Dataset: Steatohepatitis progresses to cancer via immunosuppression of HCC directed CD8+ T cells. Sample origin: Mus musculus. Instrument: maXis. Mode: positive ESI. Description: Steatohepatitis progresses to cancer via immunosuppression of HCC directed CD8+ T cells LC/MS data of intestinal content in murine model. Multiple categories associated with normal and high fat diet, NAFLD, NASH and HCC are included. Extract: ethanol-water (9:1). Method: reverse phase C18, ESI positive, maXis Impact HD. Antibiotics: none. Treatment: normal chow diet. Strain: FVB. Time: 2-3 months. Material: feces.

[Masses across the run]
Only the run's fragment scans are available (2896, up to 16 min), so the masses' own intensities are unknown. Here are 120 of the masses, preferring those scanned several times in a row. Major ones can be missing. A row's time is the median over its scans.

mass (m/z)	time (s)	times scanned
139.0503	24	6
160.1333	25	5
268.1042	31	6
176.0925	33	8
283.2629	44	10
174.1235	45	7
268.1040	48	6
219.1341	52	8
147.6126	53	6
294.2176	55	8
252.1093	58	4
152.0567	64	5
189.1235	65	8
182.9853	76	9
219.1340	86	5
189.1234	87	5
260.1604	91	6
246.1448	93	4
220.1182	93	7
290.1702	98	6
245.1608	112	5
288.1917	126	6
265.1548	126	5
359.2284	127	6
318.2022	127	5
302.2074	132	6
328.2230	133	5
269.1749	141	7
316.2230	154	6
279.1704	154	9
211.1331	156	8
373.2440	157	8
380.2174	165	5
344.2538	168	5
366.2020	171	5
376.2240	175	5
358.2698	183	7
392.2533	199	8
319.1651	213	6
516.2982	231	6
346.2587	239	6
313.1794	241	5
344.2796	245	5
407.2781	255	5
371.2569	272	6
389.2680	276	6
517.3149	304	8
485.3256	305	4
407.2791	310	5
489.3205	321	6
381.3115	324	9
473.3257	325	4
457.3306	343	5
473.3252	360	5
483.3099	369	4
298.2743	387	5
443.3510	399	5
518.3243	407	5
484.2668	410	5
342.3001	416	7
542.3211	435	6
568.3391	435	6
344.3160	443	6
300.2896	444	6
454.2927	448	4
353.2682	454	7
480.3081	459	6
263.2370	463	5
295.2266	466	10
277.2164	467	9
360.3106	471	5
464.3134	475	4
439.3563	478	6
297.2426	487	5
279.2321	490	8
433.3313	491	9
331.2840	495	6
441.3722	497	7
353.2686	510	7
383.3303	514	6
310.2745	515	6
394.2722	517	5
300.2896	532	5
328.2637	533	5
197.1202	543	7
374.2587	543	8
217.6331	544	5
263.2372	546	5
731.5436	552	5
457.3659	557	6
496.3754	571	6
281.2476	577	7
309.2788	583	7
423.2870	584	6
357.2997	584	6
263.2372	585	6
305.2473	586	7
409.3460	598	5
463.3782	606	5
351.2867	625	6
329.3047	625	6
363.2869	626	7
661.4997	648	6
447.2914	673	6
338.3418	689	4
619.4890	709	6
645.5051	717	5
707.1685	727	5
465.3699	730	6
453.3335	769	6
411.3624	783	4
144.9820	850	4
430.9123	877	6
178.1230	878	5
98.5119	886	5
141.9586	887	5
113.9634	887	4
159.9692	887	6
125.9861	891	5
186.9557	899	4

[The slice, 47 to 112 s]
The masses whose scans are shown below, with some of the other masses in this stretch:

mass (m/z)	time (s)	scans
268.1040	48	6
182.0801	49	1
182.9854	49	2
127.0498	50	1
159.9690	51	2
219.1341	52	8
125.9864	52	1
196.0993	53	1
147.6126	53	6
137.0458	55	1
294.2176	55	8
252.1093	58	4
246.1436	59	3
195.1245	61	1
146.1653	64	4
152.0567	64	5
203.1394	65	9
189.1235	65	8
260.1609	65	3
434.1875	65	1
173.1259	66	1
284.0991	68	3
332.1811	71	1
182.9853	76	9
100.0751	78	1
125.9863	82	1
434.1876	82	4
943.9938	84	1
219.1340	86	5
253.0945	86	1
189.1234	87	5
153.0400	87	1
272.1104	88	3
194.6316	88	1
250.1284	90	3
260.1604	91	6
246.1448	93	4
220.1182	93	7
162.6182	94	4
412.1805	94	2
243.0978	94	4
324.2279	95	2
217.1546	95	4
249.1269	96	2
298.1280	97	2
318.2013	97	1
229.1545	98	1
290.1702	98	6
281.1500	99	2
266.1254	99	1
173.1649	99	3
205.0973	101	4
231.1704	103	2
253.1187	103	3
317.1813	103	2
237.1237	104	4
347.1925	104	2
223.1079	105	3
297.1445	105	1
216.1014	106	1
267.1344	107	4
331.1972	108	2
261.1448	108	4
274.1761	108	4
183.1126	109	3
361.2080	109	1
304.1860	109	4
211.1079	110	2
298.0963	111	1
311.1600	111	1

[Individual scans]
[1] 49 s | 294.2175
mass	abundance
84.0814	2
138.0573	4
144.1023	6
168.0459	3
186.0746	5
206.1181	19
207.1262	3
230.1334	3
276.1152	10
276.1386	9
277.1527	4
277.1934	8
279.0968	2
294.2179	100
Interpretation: Ion formula probably C16H28N3O2+.

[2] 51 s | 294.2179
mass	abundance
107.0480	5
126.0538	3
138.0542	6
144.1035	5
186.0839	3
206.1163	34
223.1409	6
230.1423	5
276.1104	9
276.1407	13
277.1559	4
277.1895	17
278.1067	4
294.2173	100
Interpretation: Likely formula C16H27N3O2 ([M+H]+, ion C16H28N3O2+). A better scan would help confirm this.
Peak formulas, by exact mass:
294.2173 precursor
277.1895 C16H25N2O2+ loss of NH3
230.1423 C14H18N2O+•
206.1163 C12H16NO2+ loss of C4H12N2
138.0542 C7H8NO2+
107.0480 C5H5N3+•
Chance of each structure for C16H27N3O2 [M+H]+:
NCCCCNCCCNC(=O)CCc1ccc(O)cc1 (in silico) (14%)
NCCCNCCCCNC(=O)CCc1ccc(O)cc1 (in silico) (4%)
not listed (82%)

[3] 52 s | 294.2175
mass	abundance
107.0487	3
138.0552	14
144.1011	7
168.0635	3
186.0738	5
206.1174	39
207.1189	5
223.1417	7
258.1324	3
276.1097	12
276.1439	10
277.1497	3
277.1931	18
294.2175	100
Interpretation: Ion formula probably C16H28N3O2+.
Peak formulas, by exact mass:
294.2175 precursor
206.1174 C12H16NO2+ loss of C4H12N2
144.1011 C7H14NO2+
138.0552 C7H8NO2+
107.0487 C7H7O+
Chance of each structure for C16H27N3O2 [M+H]+:
NCCCCNCCCNC(=O)CCc1ccc(O)cc1 (in silico) (6%)
NCCCNCCCCNC(=O)CCc1ccc(O)cc1 (in silico) (5%)
not listed (89%)

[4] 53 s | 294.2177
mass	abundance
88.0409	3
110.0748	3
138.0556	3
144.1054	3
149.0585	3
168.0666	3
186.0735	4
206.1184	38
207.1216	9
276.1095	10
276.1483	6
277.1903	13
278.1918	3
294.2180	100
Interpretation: Likely formula C16H27N3O2 ([M+H]+, ion C16H28N3O2+).
Peak formulas, by exact mass:
294.2180 precursor
277.1903 C16H25N2O2+ loss of NH3
206.1184 C12H16NO2+ loss of C4H12N2
138.0556 C7H8NO2+

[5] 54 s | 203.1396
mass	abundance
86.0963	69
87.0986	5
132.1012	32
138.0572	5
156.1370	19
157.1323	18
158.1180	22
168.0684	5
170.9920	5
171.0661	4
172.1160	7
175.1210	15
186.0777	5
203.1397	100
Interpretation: Likely formula C9H18N2O3 ([M+H]+, ion C9H19N2O3+).
Peak formulas, by exact mass:
203.1397 precursor
158.1180 C8H16NO2+ loss of CH3NO
132.1012 C6H14NO2+ loss of C3H5NO
86.0963 C5H12N+
Chance of each structure for C9H18N2O3 [M+H]+:
Ala-Leu, CC(C)CC(NC(=O)C(C)N)C(=O)O (26%)
Ala-Ile, CCC(C)C(NC(=O)C(C)N)C(=O)O (17%)
not listed (57%)

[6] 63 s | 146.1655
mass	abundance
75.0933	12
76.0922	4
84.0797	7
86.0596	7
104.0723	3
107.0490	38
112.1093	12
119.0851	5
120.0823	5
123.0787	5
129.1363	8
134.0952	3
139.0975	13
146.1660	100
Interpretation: Ion formula probably C7H20N3+. A better scan would help confirm this.

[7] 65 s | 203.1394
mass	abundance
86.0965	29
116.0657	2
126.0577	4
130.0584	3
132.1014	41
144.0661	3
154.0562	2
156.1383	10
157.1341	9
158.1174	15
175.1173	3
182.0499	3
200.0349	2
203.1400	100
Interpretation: Likely formula C9H18N2O3 ([M+H]+, ion C9H19N2O3+).
Peak formulas, by exact mass:
203.1400 precursor
158.1174 C8H16NO2+ loss of CH3NO
157.1341 C8H17N2O+ loss of CH2O2
144.0661 C6H10NO3+ loss of C3H9N
132.1014 C6H14NO2+ loss of C3H5NO
86.0965 C5H12N+
Chance of each structure for C9H18N2O3 [M+H]+:
Ala-Ile, CCC(C)C(NC(=O)C(C)N)C(=O)O (32%)
Ala-Leu, CC(C)CC(NC(=O)C(C)N)C(=O)O (29%)
not listed (39%)

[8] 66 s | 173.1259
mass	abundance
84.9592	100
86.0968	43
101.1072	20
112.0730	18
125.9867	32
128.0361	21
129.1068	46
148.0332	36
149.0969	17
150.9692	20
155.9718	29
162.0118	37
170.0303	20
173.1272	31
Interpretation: Small ions: 101.1072 C5H13N2+.

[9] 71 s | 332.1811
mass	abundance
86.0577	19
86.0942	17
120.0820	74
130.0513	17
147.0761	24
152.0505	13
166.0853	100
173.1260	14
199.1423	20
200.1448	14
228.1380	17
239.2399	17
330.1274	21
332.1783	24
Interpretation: Small ions: 147.0761 C5H11N2O3+.

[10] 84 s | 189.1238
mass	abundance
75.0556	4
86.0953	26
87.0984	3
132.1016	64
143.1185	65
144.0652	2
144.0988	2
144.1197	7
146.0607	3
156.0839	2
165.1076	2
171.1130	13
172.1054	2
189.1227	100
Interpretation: Gly-Leu, C8H16N2O3, [M+H]+, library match (level 2). SMILES CC(C)CC(NC(=O)CN)C(=O)O No standard was run, so an isomer is possible.
Peak formulas, by exact mass:
189.1227 precursor
171.1130 C8H15N2O2+ loss of H2O
143.1185 C7H15N2O+ loss of CH2O2
132.1016 C6H14NO2+ loss of C2H3NO

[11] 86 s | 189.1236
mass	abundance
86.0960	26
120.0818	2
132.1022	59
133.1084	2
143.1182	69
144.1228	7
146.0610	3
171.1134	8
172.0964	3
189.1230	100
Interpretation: Ion formula C8H17N2O3+; adduct and structure open. Class: Carboxylic acids and derivatives.
Peak formulas, by exact mass:
189.1230 precursor
171.1134 C8H15N2O2+ loss of H2O
143.1182 C7H15N2O+ loss of CH2O2
132.1022 C6H14NO2+ loss of C2H3NO
86.0960 C5H12N+

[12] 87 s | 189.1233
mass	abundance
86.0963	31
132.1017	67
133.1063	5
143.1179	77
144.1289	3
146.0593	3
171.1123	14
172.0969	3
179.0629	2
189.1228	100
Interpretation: Ion formula C8H17N2O3+; adduct and structure open.
Peak formulas, by exact mass:
189.1228 precursor
171.1123 C8H15N2O2+ loss of H2O
143.1179 C7H15N2O+ loss of CH2O2
132.1017 C6H14NO2+ loss of C2H3NO
86.0963 C5H12N+

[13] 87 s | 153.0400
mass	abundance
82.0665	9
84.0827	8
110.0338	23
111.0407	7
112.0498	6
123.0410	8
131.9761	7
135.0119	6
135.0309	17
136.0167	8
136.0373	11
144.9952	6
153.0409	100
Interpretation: Likely formula C5H4N4O2 ([M+H]+, ion C5H5N4O2+).

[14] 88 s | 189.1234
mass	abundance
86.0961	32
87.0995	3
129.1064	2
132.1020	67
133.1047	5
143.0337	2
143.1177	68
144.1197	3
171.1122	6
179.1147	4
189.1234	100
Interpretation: Ion formula C8H17N2O3+; adduct and structure open.
Peak formulas, by exact mass:
189.1234 precursor
171.1122 C8H15N2O2+ loss of H2O
143.1177 C7H15N2O+ loss of CH2O2
132.1020 C6H14NO2+ loss of C2H3NO
86.0961 C5H12N+

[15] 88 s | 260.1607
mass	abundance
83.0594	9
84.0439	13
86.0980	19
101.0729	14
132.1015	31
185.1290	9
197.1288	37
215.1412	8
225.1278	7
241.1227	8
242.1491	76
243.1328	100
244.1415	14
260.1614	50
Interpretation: Likely formula C11H21N3O4 ([M+H]+, ion C11H22N3O4+).
Peak formulas, by exact mass:
260.1614 precursor
243.1328 C11H19N2O4+ loss of NH3
242.1491 C11H20N3O3+ loss of H2O
197.1288 C10H17N2O2+ loss of CH5NO2
185.1290 C9H17N2O2+ loss of C2H5NO2
132.1015 C6H14NO2+
84.0439 C4H6NO+
83.0594 C4H7N2+

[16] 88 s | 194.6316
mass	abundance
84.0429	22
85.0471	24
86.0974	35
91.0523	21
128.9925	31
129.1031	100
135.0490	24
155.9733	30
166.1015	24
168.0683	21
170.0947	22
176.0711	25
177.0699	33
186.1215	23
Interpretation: Unknown.

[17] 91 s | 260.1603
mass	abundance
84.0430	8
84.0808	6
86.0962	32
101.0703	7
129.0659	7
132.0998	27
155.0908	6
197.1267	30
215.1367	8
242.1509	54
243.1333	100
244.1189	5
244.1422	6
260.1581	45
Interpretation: Likely formula C11H21N3O4 ([M+H]+, ion C11H22N3O4+). Class: Carboxylic acids and derivatives.
Peak formulas, by exact mass:
260.1581 precursor
243.1333 C11H19N2O4+ loss of NH3
242.1509 C11H20N3O3+ loss of H2O
129.0659 C5H9N2O2+
101.0703 C4H9N2O+
86.0962 C5H12N+
84.0808 C5H10N+

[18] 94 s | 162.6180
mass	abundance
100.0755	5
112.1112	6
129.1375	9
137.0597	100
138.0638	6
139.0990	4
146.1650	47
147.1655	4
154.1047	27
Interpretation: No annotation.

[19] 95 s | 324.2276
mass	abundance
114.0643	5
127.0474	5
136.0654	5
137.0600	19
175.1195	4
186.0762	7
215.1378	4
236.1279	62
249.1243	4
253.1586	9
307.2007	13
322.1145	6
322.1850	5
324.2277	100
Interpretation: Ion formula probably C17H30N3O3+.
Peak formulas, by exact mass:
324.2277 precursor
307.2007 C17H27N2O3+ loss of NH3
236.1279 C13H18NO3+ loss of C4H12N2
215.1378 C10H19N2O3+
137.0600 C8H9O2+

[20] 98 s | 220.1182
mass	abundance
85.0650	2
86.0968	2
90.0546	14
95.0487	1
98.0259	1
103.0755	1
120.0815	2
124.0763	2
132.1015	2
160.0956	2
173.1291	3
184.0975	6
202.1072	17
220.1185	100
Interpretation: Formula C9H17NO5, ion [M+H]+. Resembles pantothenic acid (CC(C)(CO)C(O)C(=O)NCCC(=O)O) but not peak for peak; possibly an isomer.
Peak formulas, by exact mass:
220.1185 precursor
202.1072 C9H16NO4+ loss of H2O
184.0975 C9H14NO3+ loss of 2 H2O
124.0763 C7H10NO+
103.0755 C5H11O2+
95.0487 C6H7O+
90.0546 C3H8NO2+
85.0650 C5H9O+

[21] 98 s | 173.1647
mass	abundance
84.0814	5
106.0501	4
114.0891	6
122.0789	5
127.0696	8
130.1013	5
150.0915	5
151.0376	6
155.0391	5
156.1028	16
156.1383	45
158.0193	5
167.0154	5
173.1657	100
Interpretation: Likely formula C9H20N2O ([M+H]+, ion C9H21N2O+).

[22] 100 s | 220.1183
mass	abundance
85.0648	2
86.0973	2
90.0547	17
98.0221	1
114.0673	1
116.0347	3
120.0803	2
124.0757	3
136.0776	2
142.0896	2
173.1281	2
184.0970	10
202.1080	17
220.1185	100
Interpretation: C9H17NO5, [M+H]+: pantothenic acid or an isomer (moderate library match). CC(C)(CO)C(O)C(=O)NCCC(=O)O.
Peak formulas, by exact mass:
220.1185 precursor
202.1080 C9H16NO4+ loss of H2O
184.0970 C9H14NO3+ loss of 2 H2O
124.0757 C7H10NO+
116.0347 C4H6NO3+
90.0547 C3H8NO2+
85.0648 C5H9O+

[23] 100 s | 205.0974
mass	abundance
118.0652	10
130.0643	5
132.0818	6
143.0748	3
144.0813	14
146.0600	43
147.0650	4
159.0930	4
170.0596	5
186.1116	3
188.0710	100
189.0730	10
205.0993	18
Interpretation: Tryptophan, C11H12N2O2, [M+H]+, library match (level 2). SMILES NC(Cc1c[nH]c2ccccc12)C(=O)O Ambiguous: O=C(O)CNCc1c[nH]c2ccccc12 fits too.
Peak formulas, by exact mass:
205.0993 precursor
188.0710 C11H10NO2+ loss of NH3
170.0596 C11H8NO+ loss of H2O + NH3
146.0600 C9H8NO+ loss of C2H5NO
144.0813 C10H10N+ loss of CH3NO2
130.0643 C9H8N+ loss of C2H5NO2
118.0652 C8H8N+ loss of C3H5NO2

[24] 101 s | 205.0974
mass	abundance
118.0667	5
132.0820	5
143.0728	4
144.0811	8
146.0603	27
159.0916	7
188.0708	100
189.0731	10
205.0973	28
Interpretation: C11H12N2O2, seen as [M+H]+. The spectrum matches Tryptophan, NC(Cc1c[nH]c2ccccc12)C(=O)O (MSI level 2). Could also be O=C(O)CNCc1c[nH]c2ccccc12.
Peak formulas, by exact mass:
205.0973 precursor
188.0708 C11H10NO2+ loss of NH3
159.0916 C10H11N2+ loss of CH2O2
146.0603 C9H8NO+ loss of C2H5NO
144.0811 C10H10N+ loss of CH3NO2

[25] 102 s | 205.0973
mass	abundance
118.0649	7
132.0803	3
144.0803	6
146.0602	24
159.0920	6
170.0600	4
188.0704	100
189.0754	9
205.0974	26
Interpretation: Neutral formula C11H12N2O2 ([M+H]+); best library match Tryptophan, SMILES C(c1c[nH]c2ccccc12)C(N)C(=O)O. The isomer O=C(O)CNCc1c[nH]c2ccccc12 fits about as well.
Peak formulas, by exact mass:
205.0974 precursor
188.0704 C11H10NO2+ loss of NH3
170.0600 C11H8NO+ loss of H2O + NH3
159.0920 C10H11N2+ loss of CH2O2
146.0602 C9H8NO+ loss of C2H5NO
144.0803 C10H10N+ loss of CH3NO2
132.0803 C9H10N+ loss of C2H3NO2
118.0649 C8H8N+ loss of C3H5NO2

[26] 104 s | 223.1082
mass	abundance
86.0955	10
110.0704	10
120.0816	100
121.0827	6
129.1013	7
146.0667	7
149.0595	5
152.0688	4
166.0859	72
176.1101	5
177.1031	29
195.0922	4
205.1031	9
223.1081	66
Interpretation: Level 3: C11H14N2O3 | [M+H]+ | Glycyl-L-phenylalanine or isomer | NCC(=O)NC(Cc1ccccc1)C(=O)O.
Peak formulas, by exact mass:
223.1081 precursor
177.1031 C10H13N2O+ loss of CH2O2
166.0859 C9H12NO2+ loss of C2H3NO
149.0595 C9H9O2+ loss of C2H6N2O
120.0816 C8H10N+

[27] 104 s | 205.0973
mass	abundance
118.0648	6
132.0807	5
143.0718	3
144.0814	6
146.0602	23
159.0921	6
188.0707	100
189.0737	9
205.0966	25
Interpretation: Putatively Tryptophan (C11H12N2O2, [M+H]+): NC(Cc1c[nH]c2ccccc12)C(=O)O The spectrum does not separate it from O=C(O)CNCc1c[nH]c2ccccc12.
Peak formulas, by exact mass:
205.0966 precursor
188.0707 C11H10NO2+ loss of NH3
159.0921 C10H11N2+ loss of CH2O2
146.0602 C9H8NO+ loss of C2H5NO
144.0814 C10H10N+ loss of CH3NO2
132.0807 C9H10N+ loss of C2H3NO2
118.0648 C8H8N+ loss of C3H5NO2

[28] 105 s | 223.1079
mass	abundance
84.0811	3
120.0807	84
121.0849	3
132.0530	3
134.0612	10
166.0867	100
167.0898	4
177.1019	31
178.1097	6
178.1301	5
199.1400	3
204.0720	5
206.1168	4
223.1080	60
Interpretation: Formula C11H14N2O3, ion [M+H]+. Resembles Glycyl-L-phenylalanine (NCC(=O)NC(Cc1ccccc1)C(=O)O) but not peak for peak; possibly an isomer.
Peak formulas, by exact mass:
223.1080 precursor
177.1019 C10H13N2O+ loss of CH2O2
166.0867 C9H12NO2+ loss of C2H3NO
120.0807 C8H10N+

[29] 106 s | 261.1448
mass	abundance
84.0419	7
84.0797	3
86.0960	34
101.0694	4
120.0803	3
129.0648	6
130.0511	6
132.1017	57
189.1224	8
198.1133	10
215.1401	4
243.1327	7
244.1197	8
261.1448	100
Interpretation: C11H20N2O5, [M+H]+: gamma-Glutamylleucine or an isomer (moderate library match). CC(C)CC(N=C(O)CCC(N)C(=O)O)C(=O)O.
Peak formulas, by exact mass:
261.1448 precursor
243.1327 C11H19N2O4+ loss of H2O
198.1133 C10H16NO3+ loss of CH5NO2
132.1017 C6H14NO2+
86.0960 C5H12N+

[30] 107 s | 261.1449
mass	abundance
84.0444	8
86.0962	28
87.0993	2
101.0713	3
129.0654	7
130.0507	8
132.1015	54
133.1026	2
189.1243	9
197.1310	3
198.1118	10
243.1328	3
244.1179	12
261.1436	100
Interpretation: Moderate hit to gamma-Glutamylleucine, CC(C)CC(N=C(O)CCC(N)C(=O)O)C(=O)O; C11H20N2O5 as [M+H]+. The formula is firmer than the structure.
Peak formulas, by exact mass:
261.1436 precursor
244.1179 C11H18NO5+ loss of NH3
243.1328 C11H19N2O4+ loss of H2O
198.1118 C10H16NO3+ loss of CH5NO2
132.1015 C6H14NO2+
130.0507 C5H8NO3+
86.0962 C5H12N+
84.0444 C4H6NO+

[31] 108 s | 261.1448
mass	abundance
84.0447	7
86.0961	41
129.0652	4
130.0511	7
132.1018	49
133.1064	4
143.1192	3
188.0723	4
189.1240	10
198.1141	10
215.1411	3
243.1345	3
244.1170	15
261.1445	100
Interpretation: Tentative: gamma-Glutamylleucine (C11H20N2O5, [M+H]+), C(C(C)C)C(N=C(O)CCC(N)C(=O)O)C(=O)O, or a close isomer.
Peak formulas, by exact mass:
261.1445 precursor
244.1170 C11H18NO5+ loss of NH3
243.1345 C11H19N2O4+ loss of H2O
132.1018 C6H14NO2+
86.0961 C5H12N+
84.0447 C4H6NO+

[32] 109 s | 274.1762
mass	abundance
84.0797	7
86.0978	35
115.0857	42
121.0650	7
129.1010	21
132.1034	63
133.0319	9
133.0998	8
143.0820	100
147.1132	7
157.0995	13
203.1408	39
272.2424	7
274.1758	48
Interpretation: Likely formula C12H23N3O4 ([M+H]+, ion C12H24N3O4+). A better scan would help confirm this.
Peak formulas, by exact mass:
274.1758 precursor
203.1408 C12H17N3+•
147.1132 C6H15N2O2+
143.0820 C6H11N2O2+
121.0650 C8H9O+
115.0857 C5H11N2O+
Chance of each structure for C12H23N3O4 [M+H]+:
Ala-Ala-Leu, CC(C)CC(NC(=O)C(C)NC(=O)C(C)N)C(=O)O (31%)
Ala-Ala-Ile, CCC(C)C(NC(=O)C(C)NC(=O)C(C)N)C(=O)O (6%)
not listed (63%)

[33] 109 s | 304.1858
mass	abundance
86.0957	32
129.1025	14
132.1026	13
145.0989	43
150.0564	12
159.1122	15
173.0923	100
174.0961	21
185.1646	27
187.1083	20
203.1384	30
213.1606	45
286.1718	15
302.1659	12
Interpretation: Likely formula C13H25N3O5 ([M+H]+, ion C13H26N3O5+).
Peak formulas, by exact mass:
213.1606 C11H21N2O2+ loss of C2H5NO3
203.1384 C9H19N2O3+
187.1083 C8H15N2O3+
185.1646 C10H21N2O+
173.0923 C7H13N2O3+
159.1122 C7H15N2O2+
132.1026 C6H14NO2+
129.1025 C6H13N2O+
86.0957 C5H12N+

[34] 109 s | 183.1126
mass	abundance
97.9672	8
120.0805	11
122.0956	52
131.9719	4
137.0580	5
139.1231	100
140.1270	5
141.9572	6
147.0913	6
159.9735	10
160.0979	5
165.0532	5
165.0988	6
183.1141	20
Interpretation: Likely formula C9H14N2O2 ([M+H]+, ion C9H15N2O2+).
Peak formulas, by exact mass:
183.1141 precursor
147.0913 C9H11N2+ loss of 2 H2O
139.1231 C8H15N2+ loss of CO2
122.0956 C8H12N+ loss of CH3NO2
120.0805 C8H10N+ loss of CH5NO2
Chance of each structure for C9H14N2O2 [M+H]+:
AR-R17779, O=C1NCC2(CN3CCC2CC3)O1 (41%)
not listed (59%)

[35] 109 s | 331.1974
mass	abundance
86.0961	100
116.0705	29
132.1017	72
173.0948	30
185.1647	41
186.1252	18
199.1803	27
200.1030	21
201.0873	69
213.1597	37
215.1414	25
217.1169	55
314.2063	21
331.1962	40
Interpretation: Ion formula probably C14H27N4O5+.
Peak formulas, by exact mass:
331.1962 precursor
215.1414 C13H17N3+•
213.1597 C11H21N2O2+
201.0873 C8H13N2O4+
200.1030 C8H14N3O3+
199.1803 C11H23N2O+
185.1647 C10H21N2O+
173.0948 C10H11N3+•
132.1017 C6H14NO2+
116.0705 C5H10NO2+
86.0961 C5H12N+
Chance of each structure for C14H26N4O5 [M+H]+:
Ala-Gln-Ile, CCC(C)C(NC(=O)C(CCC(N)=O)NC(=O)C(C)N)C(=O)O (15%)
Gln-Ala-Ile, CCC(C)C(NC(=O)C(C)NC(=O)C(N)CCC(N)=O)C(=O)O (3%)
CCC(C)C(NC(=O)C(CCC(=O)O)NC(=O)C(C)N)C(N)=O (in silico) (3%)
not listed (79%)

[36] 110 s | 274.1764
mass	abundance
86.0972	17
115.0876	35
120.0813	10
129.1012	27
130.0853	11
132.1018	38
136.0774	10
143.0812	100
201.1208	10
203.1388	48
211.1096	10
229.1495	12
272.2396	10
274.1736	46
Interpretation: Likely formula C12H23N3O4 ([M+H]+, ion C12H24N3O4+).
Peak formulas, by exact mass:
274.1736 precursor
203.1388 C9H19N2O3+ loss of C3H5NO
143.0812 C6H11N2O2+
132.1018 C6H14NO2+
130.0853 C6H12NO2+
120.0813 C8H10N+
86.0972 C5H12N+
Chance of each structure for C12H23N3O4 [M+H]+:
Ala-Ala-Leu, CC(C)CC(NC(=O)C(C)NC(=O)C(C)N)C(=O)O (38%)
Ala-Ala-Ile, CCC(C)C(NC(=O)C(C)NC(=O)C(C)N)C(=O)O (8%)
not listed (54%)

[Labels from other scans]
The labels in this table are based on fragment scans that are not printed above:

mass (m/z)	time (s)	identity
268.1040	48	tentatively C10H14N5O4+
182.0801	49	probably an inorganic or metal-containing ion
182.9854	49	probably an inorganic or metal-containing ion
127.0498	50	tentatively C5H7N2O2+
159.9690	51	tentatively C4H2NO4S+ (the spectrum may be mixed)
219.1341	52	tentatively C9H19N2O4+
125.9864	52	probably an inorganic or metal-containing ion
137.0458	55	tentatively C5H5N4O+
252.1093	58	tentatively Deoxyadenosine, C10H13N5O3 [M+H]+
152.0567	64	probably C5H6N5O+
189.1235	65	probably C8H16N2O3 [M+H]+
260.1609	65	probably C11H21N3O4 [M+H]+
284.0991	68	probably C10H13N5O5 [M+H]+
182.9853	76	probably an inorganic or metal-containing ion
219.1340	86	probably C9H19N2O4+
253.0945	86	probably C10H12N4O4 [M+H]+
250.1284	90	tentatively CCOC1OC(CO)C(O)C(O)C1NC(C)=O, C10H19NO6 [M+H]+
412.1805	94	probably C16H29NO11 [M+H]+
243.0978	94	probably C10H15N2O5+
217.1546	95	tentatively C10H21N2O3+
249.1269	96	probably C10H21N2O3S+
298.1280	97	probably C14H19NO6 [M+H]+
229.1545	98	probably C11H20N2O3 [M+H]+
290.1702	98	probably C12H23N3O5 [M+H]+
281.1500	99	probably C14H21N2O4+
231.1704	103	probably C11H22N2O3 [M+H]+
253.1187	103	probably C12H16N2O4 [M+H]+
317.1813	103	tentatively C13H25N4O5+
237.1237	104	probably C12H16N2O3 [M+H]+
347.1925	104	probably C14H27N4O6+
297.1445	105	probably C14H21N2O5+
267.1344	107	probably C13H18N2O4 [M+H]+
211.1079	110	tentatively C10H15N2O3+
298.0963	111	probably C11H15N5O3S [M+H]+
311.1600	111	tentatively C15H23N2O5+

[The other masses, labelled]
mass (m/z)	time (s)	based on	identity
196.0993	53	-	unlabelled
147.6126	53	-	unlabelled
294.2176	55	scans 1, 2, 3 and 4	probably C16H27N3O2 [M+H]+
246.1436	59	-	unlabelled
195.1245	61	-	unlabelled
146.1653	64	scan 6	tentatively C7H20N3+
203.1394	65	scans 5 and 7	probably C9H18N2O3 [M+H]+
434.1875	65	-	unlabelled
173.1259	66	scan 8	unlabelled
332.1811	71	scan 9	unlabelled
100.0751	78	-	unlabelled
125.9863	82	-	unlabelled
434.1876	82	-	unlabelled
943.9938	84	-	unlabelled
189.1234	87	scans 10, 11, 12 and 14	putatively Gly-Leu or an isomer, C8H16N2O3 [M+H]+
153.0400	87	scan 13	probably C5H4N4O2 [M+H]+
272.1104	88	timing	probably [M+Na]+ of the molecule that gives 250.1284 (tentatively CCOC1OC(CO)C(O)C(O)C1NC(C)=O)
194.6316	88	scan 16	unlabelled
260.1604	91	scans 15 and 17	probably C11H21N3O4 [M+H]+
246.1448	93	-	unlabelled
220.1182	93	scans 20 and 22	tentatively pantothenic acid or an isomer, C9H17NO5 [M+H]+
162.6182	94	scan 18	unlabelled
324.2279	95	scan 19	tentatively C17H30N3O3+
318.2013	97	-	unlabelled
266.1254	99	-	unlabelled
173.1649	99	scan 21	probably C9H20N2O [M+H]+
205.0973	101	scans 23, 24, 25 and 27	putatively Tryptophan or an isomer, C11H12N2O2 [M+H]+
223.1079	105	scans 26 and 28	tentatively Glycyl-L-phenylalanine or an isomer, C11H14N2O3 [M+H]+
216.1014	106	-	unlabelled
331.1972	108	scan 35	tentatively C14H27N4O5+
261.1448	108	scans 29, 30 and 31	tentatively gamma-Glutamylleucine or an isomer, C11H20N2O5 [M+H]+
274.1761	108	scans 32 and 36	probably C12H23N3O4 [M+H]+
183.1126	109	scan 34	probably C9H14N2O2 [M+H]+
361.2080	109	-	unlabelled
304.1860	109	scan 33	probably C13H25N3O5 [M+H]+

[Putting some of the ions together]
- At 90 s, 2 masses probably come from one molecule, tentatively CCOC1OC(CO)C(O)C(O)C1NC(C)=O (C10H19NO6): 250.1284 [M+H]+ and 272.1104 [M+Na]+.